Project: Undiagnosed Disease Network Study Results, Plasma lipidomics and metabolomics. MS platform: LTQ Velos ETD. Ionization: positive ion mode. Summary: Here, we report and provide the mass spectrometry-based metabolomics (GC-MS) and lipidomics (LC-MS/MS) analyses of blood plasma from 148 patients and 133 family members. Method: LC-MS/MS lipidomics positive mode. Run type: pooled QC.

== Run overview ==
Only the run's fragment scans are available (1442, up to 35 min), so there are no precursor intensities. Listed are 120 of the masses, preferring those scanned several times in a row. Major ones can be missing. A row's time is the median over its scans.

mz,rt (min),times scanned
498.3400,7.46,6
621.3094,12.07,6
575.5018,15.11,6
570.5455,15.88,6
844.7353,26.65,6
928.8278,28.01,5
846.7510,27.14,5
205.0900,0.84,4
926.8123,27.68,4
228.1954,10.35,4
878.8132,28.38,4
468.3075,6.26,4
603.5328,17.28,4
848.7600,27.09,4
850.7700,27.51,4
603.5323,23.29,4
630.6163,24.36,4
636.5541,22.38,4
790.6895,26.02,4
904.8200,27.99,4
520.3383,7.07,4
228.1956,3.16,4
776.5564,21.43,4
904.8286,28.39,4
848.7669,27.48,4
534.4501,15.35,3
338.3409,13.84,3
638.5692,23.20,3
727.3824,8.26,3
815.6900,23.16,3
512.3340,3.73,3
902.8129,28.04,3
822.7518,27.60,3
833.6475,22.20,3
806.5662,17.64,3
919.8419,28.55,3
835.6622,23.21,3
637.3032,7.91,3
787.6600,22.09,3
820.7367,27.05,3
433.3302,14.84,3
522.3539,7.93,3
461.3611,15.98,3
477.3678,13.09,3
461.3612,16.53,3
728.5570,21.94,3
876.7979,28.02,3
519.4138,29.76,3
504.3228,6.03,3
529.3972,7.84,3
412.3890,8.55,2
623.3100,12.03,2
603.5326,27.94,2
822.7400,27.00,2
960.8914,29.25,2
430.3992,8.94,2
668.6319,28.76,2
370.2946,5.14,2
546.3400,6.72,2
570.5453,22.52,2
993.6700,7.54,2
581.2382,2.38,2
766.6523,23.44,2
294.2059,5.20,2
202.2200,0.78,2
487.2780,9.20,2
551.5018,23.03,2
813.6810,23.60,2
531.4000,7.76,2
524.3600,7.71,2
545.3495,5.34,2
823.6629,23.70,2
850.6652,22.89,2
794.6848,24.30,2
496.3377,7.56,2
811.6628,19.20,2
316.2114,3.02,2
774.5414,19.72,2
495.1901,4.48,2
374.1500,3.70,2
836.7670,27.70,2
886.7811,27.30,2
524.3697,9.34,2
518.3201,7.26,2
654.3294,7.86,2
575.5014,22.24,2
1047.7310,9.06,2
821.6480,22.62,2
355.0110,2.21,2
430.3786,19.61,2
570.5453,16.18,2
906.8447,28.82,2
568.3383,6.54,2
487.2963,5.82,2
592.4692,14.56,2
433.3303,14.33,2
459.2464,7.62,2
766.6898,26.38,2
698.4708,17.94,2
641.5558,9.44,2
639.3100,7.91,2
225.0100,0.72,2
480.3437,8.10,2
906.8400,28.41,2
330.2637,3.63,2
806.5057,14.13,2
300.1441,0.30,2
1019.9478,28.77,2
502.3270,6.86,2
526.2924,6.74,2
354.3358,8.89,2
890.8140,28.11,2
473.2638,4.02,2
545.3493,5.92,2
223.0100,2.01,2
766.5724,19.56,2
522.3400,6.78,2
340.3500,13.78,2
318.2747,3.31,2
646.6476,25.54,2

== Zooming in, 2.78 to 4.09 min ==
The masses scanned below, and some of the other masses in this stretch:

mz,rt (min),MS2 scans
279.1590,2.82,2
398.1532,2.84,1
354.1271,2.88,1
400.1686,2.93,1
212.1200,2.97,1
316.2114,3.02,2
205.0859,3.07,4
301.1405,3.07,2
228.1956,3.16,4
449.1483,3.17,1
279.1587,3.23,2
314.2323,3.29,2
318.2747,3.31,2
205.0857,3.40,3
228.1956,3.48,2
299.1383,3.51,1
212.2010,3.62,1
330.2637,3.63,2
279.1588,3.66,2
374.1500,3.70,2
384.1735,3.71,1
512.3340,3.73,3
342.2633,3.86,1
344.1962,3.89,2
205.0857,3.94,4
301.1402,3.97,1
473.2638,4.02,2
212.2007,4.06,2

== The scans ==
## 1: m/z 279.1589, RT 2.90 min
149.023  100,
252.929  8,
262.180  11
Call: Tentatively Dibutyl phthalate, CCCCOC(=O)c1ccccc1C(=O)OCCCC or a related isomer (C16H22O4, [M+H]+). Likely class: Benzene and substituted derivatives.
Annotated peaks:
149.023 = C8H5O3+

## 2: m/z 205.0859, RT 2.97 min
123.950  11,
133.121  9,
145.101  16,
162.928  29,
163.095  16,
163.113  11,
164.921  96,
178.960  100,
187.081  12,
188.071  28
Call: Likely inorganic or metal-containing ion.

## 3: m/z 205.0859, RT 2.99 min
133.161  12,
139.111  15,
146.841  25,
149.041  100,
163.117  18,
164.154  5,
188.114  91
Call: Tentative composition C12H13O3+. This scan alone may not settle the call. Much of the strong signal is not assigned to this ion.

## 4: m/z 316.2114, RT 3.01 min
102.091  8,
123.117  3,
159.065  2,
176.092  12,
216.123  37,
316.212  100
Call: [M+H]+ of C16H29NO5; best candidate, uncertain: COC(=O)CCC(=O)OCCN1C(C)(C)CC(O)CC1(C)C.
Possible structures for C16H29NO5 [M+H]+ (probability):
COC(=O)CCC(=O)OCCN1C(C)(C)CC(O)CC1(C)C (0.64)
C=C(CC(=O)OC)OOCCN1C(C)(C)CC(O)CC1(C)C (0.06)
COC(=O)CCC(=O)OCCN1C(C)(C)CCC(O)C1(C)C (0.03)
not listed (0.27)
Annotated peaks:
102.091 = C5H12NO+
123.117 = C9H15+
159.065 = C7H11O4+
176.092 = C7H14NO4+
216.123 = C10H18NO4+
316.212 = C16H30NO5+ (precursor)

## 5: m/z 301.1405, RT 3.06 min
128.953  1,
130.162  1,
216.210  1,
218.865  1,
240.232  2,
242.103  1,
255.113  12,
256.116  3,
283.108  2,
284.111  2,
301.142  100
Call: Ion formula C16H22NaO4+; adduct and structure open. This ion alone may not settle the call.

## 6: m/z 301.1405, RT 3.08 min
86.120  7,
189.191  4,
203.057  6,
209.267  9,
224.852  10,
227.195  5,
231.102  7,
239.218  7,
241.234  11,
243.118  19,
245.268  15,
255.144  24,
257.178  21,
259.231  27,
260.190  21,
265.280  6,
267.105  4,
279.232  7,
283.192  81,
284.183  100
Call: Ion formula C16H22NaO4+; adduct and structure open. This ion alone may not settle the call. Much of the strong signal is not assigned to this ion.

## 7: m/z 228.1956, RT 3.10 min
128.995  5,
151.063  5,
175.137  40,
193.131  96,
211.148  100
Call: Ion formula C13H26NO2+; adduct and structure open. This scan alone may not settle the call. Much of the strong signal is not assigned to this ion.

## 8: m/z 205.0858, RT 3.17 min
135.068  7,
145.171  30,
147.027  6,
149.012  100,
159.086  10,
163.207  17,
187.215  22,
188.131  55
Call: Tentative composition C12H13O3+. This scan alone may not settle the call. Much of the strong signal is not assigned to this ion.

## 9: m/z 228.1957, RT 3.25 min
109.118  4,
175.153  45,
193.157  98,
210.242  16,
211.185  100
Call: Tentative composition C13H26NO2+. Much of the strong signal is not assigned to this ion.

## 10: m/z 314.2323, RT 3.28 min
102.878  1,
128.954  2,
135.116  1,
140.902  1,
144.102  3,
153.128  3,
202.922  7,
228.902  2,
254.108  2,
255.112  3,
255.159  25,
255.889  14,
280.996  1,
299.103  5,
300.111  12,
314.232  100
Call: Tentative composition C17H32NO4+. This scan alone may not settle the call.

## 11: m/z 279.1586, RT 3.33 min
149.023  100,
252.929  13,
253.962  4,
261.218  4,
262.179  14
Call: Likely formula C16H22O4 ([M+H]+, ion C16H23O4+). Likely class: Benzene and substituted derivatives. This scan alone may not settle the call.
Annotated peaks:
149.023 = C8H5O3+

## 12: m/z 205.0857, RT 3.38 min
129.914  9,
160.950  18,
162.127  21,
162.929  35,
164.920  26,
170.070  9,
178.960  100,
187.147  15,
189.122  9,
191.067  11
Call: Likely inorganic or metal-containing ion.

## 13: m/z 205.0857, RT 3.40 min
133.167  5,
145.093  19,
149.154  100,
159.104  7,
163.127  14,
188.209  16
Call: Tentative composition C12H13O3+. This scan alone may not settle the call. Much of the strong signal is not assigned to this ion.

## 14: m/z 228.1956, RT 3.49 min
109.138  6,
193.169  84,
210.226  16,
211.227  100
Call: Ion formula C13H26NO2+; adduct and structure open. This scan alone may not settle the call. Much of the strong signal is not assigned to this ion.

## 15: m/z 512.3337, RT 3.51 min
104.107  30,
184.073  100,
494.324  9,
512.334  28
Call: A weak lead: LPC 16:0;O, C24H50NO8P, [M+H]+.
Annotated peaks:
104.107 = C5H14NO+
184.073 = C5H15NO4P+
494.324 = C24H49NO7P+
512.334 = C24H51NO8P+ (precursor)

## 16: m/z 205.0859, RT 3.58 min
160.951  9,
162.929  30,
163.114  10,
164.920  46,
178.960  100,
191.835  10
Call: Likely inorganic or metal-containing ion.

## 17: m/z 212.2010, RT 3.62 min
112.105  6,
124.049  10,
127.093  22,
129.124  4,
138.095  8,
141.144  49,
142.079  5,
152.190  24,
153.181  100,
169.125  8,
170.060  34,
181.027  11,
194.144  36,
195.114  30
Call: Tentative composition C13H26NO+. This scan alone may not settle the call. Much of the strong signal is not assigned to this ion.

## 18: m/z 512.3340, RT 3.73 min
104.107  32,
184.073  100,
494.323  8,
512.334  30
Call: A weak lead: LPC 16:0;O, C24H50NO8P, [M+H]+.
Annotated peaks:
104.107 = C5H14NO+
184.073 = C5H15NO4P+
494.323 = C24H49NO7P+
512.334 = C24H51NO8P+ (precursor)

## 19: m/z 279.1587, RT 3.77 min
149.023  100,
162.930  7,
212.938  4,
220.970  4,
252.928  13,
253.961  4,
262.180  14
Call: Likely formula C16H22O4 ([M+H]+, ion C16H23O4+). Likely class: Benzene and substituted derivatives. This scan alone may not settle the call.
Annotated peaks:
149.023 = C8H5O3+

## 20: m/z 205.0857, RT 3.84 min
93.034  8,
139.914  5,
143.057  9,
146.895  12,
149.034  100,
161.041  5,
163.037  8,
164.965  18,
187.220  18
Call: Tentative composition C12H13O3+. This scan alone may not settle the call. Much of the strong signal is not assigned to this ion.

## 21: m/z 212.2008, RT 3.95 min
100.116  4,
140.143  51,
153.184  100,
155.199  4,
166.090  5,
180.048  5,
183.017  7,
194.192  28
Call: Tentative composition C13H26NO+. Much of the strong signal is not assigned to this ion.

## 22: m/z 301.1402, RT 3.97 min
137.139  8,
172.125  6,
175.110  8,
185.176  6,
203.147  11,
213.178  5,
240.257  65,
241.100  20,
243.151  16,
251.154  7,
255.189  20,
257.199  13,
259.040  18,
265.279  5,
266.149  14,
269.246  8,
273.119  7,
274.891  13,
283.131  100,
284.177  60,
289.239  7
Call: Tentative composition C16H22NaO4+. Much of the strong signal is not assigned to this ion.

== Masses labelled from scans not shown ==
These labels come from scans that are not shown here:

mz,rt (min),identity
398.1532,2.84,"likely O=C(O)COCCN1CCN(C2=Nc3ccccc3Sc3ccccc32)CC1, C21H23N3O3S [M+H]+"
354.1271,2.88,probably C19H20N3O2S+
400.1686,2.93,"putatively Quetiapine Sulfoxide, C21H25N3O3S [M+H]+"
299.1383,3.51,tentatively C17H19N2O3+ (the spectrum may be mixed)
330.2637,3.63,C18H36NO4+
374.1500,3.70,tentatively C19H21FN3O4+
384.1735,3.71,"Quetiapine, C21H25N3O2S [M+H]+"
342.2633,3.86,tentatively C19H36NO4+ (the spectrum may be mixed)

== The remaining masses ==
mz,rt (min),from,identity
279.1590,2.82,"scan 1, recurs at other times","tentatively Dibutyl phthalate or an isomer, C16H22O4 [M+H]+, usually a lab contaminant (perhaps background, or a peak's tail)"
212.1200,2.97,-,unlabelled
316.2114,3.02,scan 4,"tentatively COC(=O)CCC(=O)OCCN1C(C)(C)CC(O)CC1(C)C, C16H29NO5 [M+H]+, usually a lab contaminant"
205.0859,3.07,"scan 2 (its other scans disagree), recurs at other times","probably an inorganic or metal-containing ion (perhaps background, or a peak's tail)"
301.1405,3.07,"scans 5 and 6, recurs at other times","probably C16H22NaO4+ (perhaps background, or a peak's tail)"
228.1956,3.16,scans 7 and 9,probably C13H26NO2+ (the spectrum may be mixed)
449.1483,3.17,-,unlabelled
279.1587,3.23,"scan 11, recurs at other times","probably C16H22O4 [M+H]+ (perhaps background, or a peak's tail)"
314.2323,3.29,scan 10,tentatively C17H32NO4+
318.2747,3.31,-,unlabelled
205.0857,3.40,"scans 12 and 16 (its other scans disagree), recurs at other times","probably an inorganic or metal-containing ion (perhaps background, or a peak's tail)"
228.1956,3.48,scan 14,probably C13H26NO2+ (the spectrum may be mixed)
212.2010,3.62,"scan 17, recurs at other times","tentatively C13H26NO+ (the spectrum may be mixed) (perhaps background, or a peak's tail)"
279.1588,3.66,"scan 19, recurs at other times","probably C16H22O4 [M+H]+ (perhaps background, or a peak's tail)"
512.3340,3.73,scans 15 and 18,"tentatively LPC 16:0;O, C24H50NO8P [M+H]+"
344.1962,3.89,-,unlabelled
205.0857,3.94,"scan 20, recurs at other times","tentatively C12H13O3+ (the spectrum may be mixed) (perhaps background, or a peak's tail)"
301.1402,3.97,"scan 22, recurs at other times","tentatively C16H22NaO4+ (the spectrum may be mixed) (perhaps background, or a peak's tail)"
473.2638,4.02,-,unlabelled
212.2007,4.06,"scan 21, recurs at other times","tentatively C13H26NO+ (the spectrum may be mixed) (perhaps background, or a peak's tail)"